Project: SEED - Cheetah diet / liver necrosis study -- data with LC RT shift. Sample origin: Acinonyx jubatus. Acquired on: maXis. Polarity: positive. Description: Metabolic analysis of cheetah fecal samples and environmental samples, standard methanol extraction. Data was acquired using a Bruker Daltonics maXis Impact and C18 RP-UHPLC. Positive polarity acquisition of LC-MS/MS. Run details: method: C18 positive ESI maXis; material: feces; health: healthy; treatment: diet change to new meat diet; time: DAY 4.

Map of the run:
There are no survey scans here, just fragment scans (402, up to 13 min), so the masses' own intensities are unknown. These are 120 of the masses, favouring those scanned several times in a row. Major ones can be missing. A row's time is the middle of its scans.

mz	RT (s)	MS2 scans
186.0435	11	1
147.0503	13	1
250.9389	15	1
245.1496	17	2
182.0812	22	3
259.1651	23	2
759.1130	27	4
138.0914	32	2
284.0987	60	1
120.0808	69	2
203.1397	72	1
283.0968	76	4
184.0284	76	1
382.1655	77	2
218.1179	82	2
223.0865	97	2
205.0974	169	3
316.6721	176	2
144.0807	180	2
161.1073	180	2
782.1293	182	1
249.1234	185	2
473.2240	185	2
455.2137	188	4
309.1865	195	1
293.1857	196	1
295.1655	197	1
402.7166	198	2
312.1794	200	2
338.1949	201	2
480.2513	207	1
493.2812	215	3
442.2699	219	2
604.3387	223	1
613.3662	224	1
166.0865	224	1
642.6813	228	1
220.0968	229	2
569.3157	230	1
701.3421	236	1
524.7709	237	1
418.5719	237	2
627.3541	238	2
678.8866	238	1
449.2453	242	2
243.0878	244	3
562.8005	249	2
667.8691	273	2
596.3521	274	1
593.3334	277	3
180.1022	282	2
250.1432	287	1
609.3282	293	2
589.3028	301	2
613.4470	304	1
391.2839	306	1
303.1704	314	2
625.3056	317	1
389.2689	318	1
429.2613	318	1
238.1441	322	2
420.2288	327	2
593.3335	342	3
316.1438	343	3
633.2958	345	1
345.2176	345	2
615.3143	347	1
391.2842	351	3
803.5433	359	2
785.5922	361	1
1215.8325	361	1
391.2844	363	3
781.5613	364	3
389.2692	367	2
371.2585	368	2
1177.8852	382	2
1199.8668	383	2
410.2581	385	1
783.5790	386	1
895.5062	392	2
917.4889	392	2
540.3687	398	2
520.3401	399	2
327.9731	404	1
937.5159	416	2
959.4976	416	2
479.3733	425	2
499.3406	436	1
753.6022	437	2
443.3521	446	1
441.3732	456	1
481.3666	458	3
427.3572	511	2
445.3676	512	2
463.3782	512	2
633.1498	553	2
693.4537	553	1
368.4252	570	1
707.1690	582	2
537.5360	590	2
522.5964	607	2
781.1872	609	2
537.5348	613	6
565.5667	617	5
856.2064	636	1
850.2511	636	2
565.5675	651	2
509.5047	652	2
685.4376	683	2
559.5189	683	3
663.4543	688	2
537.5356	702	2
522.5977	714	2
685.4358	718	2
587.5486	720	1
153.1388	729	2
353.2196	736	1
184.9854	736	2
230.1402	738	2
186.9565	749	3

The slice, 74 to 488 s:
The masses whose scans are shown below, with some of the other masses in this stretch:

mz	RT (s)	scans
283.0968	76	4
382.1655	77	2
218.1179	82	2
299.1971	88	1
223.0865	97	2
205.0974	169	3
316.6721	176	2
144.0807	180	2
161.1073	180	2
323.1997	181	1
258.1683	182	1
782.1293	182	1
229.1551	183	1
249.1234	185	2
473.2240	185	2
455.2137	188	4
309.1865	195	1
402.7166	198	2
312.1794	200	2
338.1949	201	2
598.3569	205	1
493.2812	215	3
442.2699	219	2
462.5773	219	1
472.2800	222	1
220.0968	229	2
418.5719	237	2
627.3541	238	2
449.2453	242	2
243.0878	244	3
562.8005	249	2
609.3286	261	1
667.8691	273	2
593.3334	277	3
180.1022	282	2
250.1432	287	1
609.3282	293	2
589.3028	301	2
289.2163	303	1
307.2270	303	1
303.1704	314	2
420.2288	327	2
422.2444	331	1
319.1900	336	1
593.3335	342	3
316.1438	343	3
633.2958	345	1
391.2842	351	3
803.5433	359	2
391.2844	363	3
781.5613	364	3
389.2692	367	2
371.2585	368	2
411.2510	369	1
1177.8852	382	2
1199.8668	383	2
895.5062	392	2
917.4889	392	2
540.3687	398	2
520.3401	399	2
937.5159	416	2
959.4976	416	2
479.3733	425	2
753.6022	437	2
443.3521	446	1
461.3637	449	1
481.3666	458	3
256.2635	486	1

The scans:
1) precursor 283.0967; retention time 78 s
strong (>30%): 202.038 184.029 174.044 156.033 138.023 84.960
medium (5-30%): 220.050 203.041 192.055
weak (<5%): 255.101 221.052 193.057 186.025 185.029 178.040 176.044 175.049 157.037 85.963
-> Likely calcium adduct ion: CaC11H19N2O4+.

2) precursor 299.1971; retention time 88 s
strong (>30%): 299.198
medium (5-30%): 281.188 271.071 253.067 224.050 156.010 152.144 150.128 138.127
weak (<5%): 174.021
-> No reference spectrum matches. Ranked ion formulas (unconfirmed): C15H27N2O4+ 0.86. The first would be C15H26N2O4 as [M+H]+. Assuming C15H27N2O4+: assigned product ions: 152.144 C10H18N+, 150.128 C10H16N+, 138.127 C9H16N+.

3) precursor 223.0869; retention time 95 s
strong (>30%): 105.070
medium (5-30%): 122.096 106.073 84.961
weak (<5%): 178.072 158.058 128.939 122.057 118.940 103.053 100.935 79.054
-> Ion formula probably C14H11N2O+.

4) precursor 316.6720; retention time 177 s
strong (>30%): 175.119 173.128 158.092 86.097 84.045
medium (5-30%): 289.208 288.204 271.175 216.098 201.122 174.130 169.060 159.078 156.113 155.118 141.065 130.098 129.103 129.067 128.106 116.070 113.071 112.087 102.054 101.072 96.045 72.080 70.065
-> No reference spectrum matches. No confident formula. By mass alone: 116.070 C5H10NO2+, 113.071 C5H9N2O+, 112.087 C5H10N3+, 101.072 C4H9N2O+, 96.045 C5H6NO+, 86.097 C5H12N+, 84.045 C4H6NO+, 70.065 C4H8N+.

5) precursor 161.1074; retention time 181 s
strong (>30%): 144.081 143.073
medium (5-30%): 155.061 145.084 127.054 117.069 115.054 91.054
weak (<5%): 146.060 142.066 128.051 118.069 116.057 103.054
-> [M+H]+ of C10H12N2, probably Tryptamine, NCCc1c[nH]c2ccccc12. Class: Indoles and derivatives.
Peaks:
  144.081: C10H10N+
  143.073: C10H9N+•
  115.054: C9H7+
  91.054: C7H7+
Possible structures for C10H12N2 [M+H]+ (probability):
  Tryptamine, NCCc1c[nH]c2ccccc12 83%
  not listed 17%

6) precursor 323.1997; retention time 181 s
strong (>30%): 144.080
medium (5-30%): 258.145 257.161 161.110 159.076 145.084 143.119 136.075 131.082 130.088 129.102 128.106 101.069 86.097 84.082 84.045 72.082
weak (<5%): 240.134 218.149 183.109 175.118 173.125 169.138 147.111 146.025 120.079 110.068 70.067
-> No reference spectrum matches. No confident formula. By mass alone: 144.080 C10H10N+, 131.082 C5H11N2O2+, 129.102 C6H13N2O+, 86.097 C5H12N+, 84.045 C4H6NO+, 72.082 C4H10N+.

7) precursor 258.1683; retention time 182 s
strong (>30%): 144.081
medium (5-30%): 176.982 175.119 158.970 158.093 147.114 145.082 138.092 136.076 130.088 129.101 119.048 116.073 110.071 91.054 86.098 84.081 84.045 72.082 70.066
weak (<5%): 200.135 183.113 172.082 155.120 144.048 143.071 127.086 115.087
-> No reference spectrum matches. No confident formula. By mass alone: 110.071 C5H8N3+, 72.082 C4H10N+.

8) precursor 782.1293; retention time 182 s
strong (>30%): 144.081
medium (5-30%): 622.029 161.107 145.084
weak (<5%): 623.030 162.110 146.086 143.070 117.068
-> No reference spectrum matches. No confident formula. By mass alone: 161.107 C10H13N2+, 144.081 C10H10N+.

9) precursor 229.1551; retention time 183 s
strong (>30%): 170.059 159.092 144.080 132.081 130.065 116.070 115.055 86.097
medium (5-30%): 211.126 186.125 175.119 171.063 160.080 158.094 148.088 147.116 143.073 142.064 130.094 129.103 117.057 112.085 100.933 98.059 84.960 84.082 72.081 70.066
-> Ion formula probably C11H21N2O3+. Class: Carboxylic acids and derivatives.
Peaks:
  159.092: C10H11N2+
  143.073: C10H9N+•
  132.081: C9H10N+
  130.065: C9H8N+
  129.103: C6H13N2O+
  117.057: C8H7N+•
  116.070: C5H10NO2+
  115.055: C9H7+
  98.059: C5H8NO+
  86.097: C5H12N+
  84.082: C5H10N+
  72.081: C4H10N+
  70.066: C4H8N+

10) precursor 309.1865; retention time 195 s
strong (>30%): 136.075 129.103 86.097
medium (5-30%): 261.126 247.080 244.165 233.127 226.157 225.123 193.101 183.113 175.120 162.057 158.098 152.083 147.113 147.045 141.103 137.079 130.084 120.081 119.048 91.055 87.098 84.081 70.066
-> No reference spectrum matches. No confident formula. By mass alone: 129.103 C6H13N2O+, 91.055 C7H7+, 86.097 C5H12N+, 84.081 C5H10N+.

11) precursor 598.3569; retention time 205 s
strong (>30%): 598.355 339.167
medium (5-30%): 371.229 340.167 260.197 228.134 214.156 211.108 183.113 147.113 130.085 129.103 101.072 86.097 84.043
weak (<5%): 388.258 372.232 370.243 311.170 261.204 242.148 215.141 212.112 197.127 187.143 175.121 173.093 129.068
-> Ion C27H48N7O8+, likely [M+H]+ of C27H47N7O8; structure open. Class: Polypeptides.
Peaks:
  598.355: C27H48N7O8+ precursor
  371.229: C17H31N4O5+
  339.167: C15H23N4O5+
  311.170: C13H27O8+
  261.204: C10H25N6O2+
  260.197: C12H26N3O3+
  228.134: C10H18N3O3+
  214.156: C10H20N3O2+
  211.108: C10H15N2O3+
  183.113: C9H15N2O2+
  173.093: C7H13N2O3+
  147.113: C6H15N2O2+
  130.085: C6H12NO2+
  129.103: C6H13N2O+
  101.072: C4H9N2O+
  86.097: C5H12N+
Possible structures for C27H47N7O8 [M+H]+ (probability):
  CC(C)CC(NC(=O)C(CCC(N)=O)NC(=O)C(NC(=O)C1CCC(=O)N1)C(C)C)C(=O)NC(CCCCN)C(=O)O (in silico) 8%
  CCC(C)C(NC(=O)C(CCC(N)=O)NC(=O)C(NC(=O)C1CCC(=O)N1)C(C)C)C(=O)NC(CCCCN)C(=O)O (in silico) 5%
  not listed 87%

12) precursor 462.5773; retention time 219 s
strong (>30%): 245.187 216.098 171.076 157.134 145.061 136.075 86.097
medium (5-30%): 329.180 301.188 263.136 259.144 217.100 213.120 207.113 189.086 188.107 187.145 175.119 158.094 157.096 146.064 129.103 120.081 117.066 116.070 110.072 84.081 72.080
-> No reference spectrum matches. No confident formula. By mass alone: 171.076 C7H11N2O3+, 157.134 C8H17N2O+, 145.061 C5H9N2O3+, 129.103 C6H13N2O+, 120.081 C8H10N+, 117.066 C4H9N2O2+, 116.070 C5H10NO2+, 86.097 C5H12N+, 84.081 C5H10N+, 72.080 C4H10N+.

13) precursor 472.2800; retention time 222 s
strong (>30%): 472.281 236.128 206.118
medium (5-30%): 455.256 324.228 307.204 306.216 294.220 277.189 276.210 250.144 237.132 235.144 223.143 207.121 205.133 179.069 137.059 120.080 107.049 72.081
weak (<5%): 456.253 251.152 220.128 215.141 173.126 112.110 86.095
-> Ion C26H38N3O5+, likely [M+H]+ of C26H37N3O5; structure open. Class: Phenols.
Peaks:
  472.281: C26H38N3O5+ precursor
  455.256: C26H35N2O5+
  324.228: C17H30N3O3+
  307.204: C20H25N3+•
  250.144: C14H20NO3+
  236.128: C13H18NO3+
  235.144: C13H19N2O2+
  206.118: C12H16NO2+
  205.133: C12H17N2O+
  137.059: C8H9O2+
  120.080: C8H10N+
  107.049: C7H7O+
  72.081: C4H10N+
Possible structures for C26H37N3O5 [M+H]+ (probability):
  COc1cc(CCC(=O)NCCCN(CCCCN)C(=O)CCc2ccc(O)cc2)ccc1O (in silico) 12%
  COc1cc(CCC(=O)N(CCCCN)CCCNC(=O)CCc2ccc(O)cc2)ccc1O (in silico) 5%
  not listed 83%

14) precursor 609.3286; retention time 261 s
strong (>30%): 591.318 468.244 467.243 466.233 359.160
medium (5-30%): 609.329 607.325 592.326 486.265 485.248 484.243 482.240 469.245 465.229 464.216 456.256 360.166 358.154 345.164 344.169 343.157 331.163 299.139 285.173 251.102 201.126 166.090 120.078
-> Ion C33H45N4O7+, likely [M+H]+ of C33H44N4O7; structure open. Class: Tetrapyrroles and derivatives.
Peaks:
  592.326: C33H44N4O6+•
  591.318: C33H43N4O6+
  486.265: C31H36NO4+
  484.243: C26H34N3O6+
  467.243: C28H35O6+
  466.233: C26H32N3O5+
  465.229: C28H33O6+
  359.160: C19H23N2O5+
  358.154: C22H20N3O2+
  344.169: C14H24N4O6+•
  343.157: C21H19N4O+
  299.139: C17H19N2O3+
  251.102: C12H15N2O4+

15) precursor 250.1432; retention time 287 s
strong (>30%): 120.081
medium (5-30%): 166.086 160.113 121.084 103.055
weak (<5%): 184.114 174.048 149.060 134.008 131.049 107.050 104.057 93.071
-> The ion is C14H20NO3+. Class: Carboxylic acids and derivatives.
Peaks:
  166.086: C9H12NO2+
  160.113: C11H14N+
  131.049: C9H7O+
  120.081: C8H10N+
  103.055: C8H7+

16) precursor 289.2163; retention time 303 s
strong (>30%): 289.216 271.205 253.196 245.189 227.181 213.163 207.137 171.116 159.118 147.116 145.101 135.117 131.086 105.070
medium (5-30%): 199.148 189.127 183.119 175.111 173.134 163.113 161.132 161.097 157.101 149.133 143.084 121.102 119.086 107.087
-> The ion is C19H29O2+. Class: Steroids and steroid derivatives.
Peaks:
  289.216: C19H29O2+ precursor
  271.205: C19H27O+
  253.196: C19H25+
  213.163: C16H21+
  207.137: C13H19O2+
  199.148: C15H19+
  189.127: C13H17O+
  173.134: C13H17+
  171.116: C13H15+
  161.132: C12H17+
  161.097: C11H13O+
  159.118: C12H15+
  157.101: C12H13+
  149.133: C11H17+
  147.116: C11H15+
  145.101: C11H13+
  135.117: C10H15+
  131.086: C10H11+
  121.102: C9H13+
  119.086: C9H11+
  107.087: C8H11+
  105.070: C8H9+

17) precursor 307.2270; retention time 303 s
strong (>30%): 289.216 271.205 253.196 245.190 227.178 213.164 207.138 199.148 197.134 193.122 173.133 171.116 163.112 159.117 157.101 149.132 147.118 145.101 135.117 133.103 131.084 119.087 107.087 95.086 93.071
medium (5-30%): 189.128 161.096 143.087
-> The ion is C19H31O3+. Class: Steroids and steroid derivatives.
Peaks:
  289.216: C19H29O2+
  253.196: C19H25+
  245.190: C17H25O+
  213.164: C16H21+
  207.138: C13H19O2+
  193.122: C12H17O2+
  189.128: C13H17O+
  173.133: C13H17+
  163.112: C11H15O+
  161.096: C11H13O+
  159.117: C12H15+
  157.101: C12H13+
  149.132: C11H17+
  147.118: C11H15+
  145.101: C11H13+
  135.117: C10H15+
  119.087: C9H11+
  95.086: C7H11+
  93.071: C7H9+
Possible structures for C19H30O3 [M+H]+ (probability):
  3,17-Dihydroxyandrostan-11-one #, CC12CC(=O)C3C(CCC4CC(O)CCC43C)C1CCC2O 15%
  not listed 85%

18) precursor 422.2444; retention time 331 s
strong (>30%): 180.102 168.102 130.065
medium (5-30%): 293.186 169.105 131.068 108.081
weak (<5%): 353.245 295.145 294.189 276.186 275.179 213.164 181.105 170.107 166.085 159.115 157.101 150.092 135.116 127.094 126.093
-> Ion C25H32N3O3+, likely [M+H]+ of C25H31N3O3; structure open.
Peaks:
  295.145: C18H19N2O2+
  293.186: C16H25N2O3+
  180.102: C10H14NO2+
  168.102: C9H14NO2+
  130.065: C9H8N+
  108.081: C7H10N+

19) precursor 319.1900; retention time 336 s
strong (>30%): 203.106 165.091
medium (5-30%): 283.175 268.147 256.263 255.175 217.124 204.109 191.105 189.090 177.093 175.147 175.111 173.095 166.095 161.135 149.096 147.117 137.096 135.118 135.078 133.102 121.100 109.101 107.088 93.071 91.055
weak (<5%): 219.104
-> Ion C19H27O4+, likely [M+H]+ of C19H26O4; structure open.
Peaks:
  255.175: C18H23O+
  203.106: C13H15O2+
  175.111: C12H15O+
  173.095: C12H13O+
  165.091: C10H13O2+
  149.096: C10H13O+
  147.117: C11H15+
  137.096: C9H13O+
  135.118: C10H15+
  133.102: C10H13+
  109.101: C8H13+
  91.055: C7H7+

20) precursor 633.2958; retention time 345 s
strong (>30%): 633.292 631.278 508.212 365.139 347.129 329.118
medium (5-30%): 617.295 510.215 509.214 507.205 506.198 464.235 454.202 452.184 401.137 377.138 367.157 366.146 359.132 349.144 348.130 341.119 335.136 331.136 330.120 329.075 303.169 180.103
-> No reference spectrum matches. Ranked ion formulas (unconfirmed): C39H41N2O6+ 0.10.

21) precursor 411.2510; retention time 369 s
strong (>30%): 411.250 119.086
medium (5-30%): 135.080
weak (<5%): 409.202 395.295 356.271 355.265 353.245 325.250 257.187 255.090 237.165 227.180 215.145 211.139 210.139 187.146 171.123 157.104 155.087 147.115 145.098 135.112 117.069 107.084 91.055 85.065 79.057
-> Ion C24H36NaO4+, likely [M+Na]+ of C24H36O4; structure open. Class: Steroids and steroid derivatives.
Peaks:
  411.250: C24H36NaO4+ precursor
  325.250: C21H34NaO+
  135.080: C9H11O+
  119.086: C9H11+
  91.055: C7H7+
Possible structures for C24H36O4 [M+Na]+ (probability):
  3,12-Diketocholanic acid, CC(CCC(=O)O)C1CCC2C3CCC4CC(=O)CCC4(C)C3CC(=O)C12C 45%
  7alpha-hydroxy-3-oxochol-4-en-24-oate, CC(CCC(=O)O)C1CCC2C3C(O)CC4=CC(=O)CCC4(C)C3CCC12C 23%
  3,6-Diketocholanic acid, CC(CCC(=O)O)C1CCC2C3CC(=O)C4CC(=O)CCC4(C)C3CCC12C 8%
  not listed 24%

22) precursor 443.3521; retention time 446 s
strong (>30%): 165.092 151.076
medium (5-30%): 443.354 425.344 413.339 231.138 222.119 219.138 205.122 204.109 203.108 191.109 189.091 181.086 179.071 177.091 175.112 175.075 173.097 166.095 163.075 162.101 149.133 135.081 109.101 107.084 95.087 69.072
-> The ion is C29H47O3+. Class: Prenol lipids.
Peaks:
  443.354: C29H47O3+ precursor
  231.138: C15H19O2+
  219.138: C14H19O2+
  205.122: C13H17O2+
  189.091: C12H13O2+
  181.086: C10H13O3+
  179.071: C10H11O3+
  177.091: C11H13O2+
  175.112: C12H15O+
  175.075: C11H11O2+
  173.097: C12H13O+
  165.092: C10H13O2+
  163.075: C10H11O2+
  151.076: C9H11O2+
  149.133: C11H17+
  135.081: C9H11O+
  109.101: C8H13+

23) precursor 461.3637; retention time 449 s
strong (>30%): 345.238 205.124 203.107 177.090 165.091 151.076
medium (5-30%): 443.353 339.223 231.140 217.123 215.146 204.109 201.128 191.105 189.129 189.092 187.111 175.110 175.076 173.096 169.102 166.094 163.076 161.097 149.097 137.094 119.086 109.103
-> The ion is C29H49O4+. Class: Prenol lipids.
Peaks:
  443.353: C29H47O3+
  217.123: C14H17O2+
  203.107: C13H15O2+
  201.128: C14H17O+
  189.129: C13H17O+
  177.090: C11H13O2+
  175.076: C11H11O2+
  173.096: C12H13O+
  169.102: C13H13+
  165.091: C10H13O2+
  163.076: C10H11O2+
  161.097: C11H13O+
  151.076: C9H11O2+
  149.097: C10H13O+
  119.086: C9H11+
Possible structures for C29H48O4 [M+H]+ (probability):
  13'-carboxy-alpha-tocopherol, Cc1c(C)c2c(c(C)c1O)CCC(C)(CCCC(C)CCCC(C)CCCC(C)C(=O)O)O2 17%
  Cc1c(O)cc2c(c1C)OC(C)(CCCC(C)C(CCC(C)CCCC(C)C)C(=O)O)CC2 7%
  not listed 76%

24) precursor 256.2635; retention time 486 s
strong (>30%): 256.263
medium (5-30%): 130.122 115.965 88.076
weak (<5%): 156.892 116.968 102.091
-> Ion C16H34NO+, likely [M+H]+ of C16H33NO; structure open.
Peaks:
  256.263: C16H34NO+ precursor
  130.122: C7H16NO+
  102.091: C5H12NO+
  88.076: C4H10NO+

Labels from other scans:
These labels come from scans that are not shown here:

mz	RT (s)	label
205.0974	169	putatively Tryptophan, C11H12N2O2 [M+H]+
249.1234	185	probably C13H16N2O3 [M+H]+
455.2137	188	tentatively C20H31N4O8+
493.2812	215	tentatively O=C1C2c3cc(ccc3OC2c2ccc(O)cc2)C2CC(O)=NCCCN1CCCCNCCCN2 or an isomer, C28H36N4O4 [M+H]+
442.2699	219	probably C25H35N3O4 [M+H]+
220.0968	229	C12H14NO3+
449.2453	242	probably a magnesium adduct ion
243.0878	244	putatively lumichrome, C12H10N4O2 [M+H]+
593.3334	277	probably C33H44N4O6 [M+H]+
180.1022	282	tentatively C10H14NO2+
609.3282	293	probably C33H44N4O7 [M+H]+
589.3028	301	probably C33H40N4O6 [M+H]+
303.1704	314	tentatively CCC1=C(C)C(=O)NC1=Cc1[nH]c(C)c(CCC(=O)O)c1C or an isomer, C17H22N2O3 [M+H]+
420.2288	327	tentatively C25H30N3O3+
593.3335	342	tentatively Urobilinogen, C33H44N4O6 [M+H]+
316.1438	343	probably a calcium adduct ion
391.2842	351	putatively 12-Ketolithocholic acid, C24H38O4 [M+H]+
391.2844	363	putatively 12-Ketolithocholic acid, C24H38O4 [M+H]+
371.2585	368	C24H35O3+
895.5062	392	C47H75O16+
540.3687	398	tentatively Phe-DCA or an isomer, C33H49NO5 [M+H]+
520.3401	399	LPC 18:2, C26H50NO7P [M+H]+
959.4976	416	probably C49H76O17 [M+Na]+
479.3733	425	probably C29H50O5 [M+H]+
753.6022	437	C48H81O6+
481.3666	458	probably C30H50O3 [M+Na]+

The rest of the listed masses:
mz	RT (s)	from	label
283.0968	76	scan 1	probably a calcium adduct ion
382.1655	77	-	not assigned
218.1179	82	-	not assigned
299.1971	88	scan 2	not assigned
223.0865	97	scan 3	tentatively C14H11N2O+
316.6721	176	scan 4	not assigned
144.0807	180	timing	probably [M+H-NH3]+ of the molecule that gives 161.1073 (likely Tryptamine)
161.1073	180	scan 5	likely Tryptamine, C10H12N2 [M+H]+
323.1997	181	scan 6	not assigned
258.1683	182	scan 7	not assigned
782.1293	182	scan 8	not assigned
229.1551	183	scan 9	tentatively C11H21N2O3+
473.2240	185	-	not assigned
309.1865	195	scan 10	not assigned
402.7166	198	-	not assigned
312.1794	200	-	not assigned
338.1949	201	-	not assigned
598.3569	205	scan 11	probably C27H47N7O8 [M+H]+
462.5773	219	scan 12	not assigned
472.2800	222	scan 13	probably C26H37N3O5 [M+H]+
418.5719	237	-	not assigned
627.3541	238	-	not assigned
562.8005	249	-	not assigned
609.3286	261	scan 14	probably C33H44N4O7 [M+H]+
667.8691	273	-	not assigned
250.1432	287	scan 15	C14H20NO3+
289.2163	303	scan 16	C19H29O2+
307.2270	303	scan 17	C19H31O3+
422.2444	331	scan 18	probably C25H31N3O3 [M+H]+
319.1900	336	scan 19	probably C19H26O4 [M+H]+
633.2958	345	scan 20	not assigned
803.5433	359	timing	probably [2M+Na]+ of the molecule that gives 391.2844 (putatively 12-Ketolithocholic acid)
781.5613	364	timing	probably [2M+H]+ of the molecule that gives 391.2844 (putatively 12-Ketolithocholic acid)
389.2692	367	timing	probably [M+H]+ of the molecule that gives 411.2510 (C24H36O4)
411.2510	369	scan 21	probably C24H36O4 [M+Na]+
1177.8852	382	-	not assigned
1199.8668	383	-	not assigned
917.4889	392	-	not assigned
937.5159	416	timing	probably [M+H]+ of the molecule that gives 959.4976 (C49H76O17)
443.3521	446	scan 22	C29H47O3+
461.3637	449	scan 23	C29H49O4+
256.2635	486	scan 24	probably C16H33NO [M+H]+

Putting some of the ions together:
- At 180 s, 2 masses probably come from one molecule, likely Tryptamine (C10H12N2): 161.1073 [M+H]+ and 144.0807 [M+H-NH3]+.
- At 363 s, 3 masses probably come from one molecule, putatively 12-Ketolithocholic acid (C24H38O4): 391.2844 [M+H]+, 781.5613 [2M+H]+ and 803.5433 [2M+Na]+.
- At 369 s, 2 masses probably come from one molecule, C24H36O4: 411.2510 [M+Na]+ and 389.2692 [M+H]+.
- At 416 s, 2 masses probably come from one molecule, C49H76O17: 959.4976 [M+Na]+ and 937.5159 [M+H]+.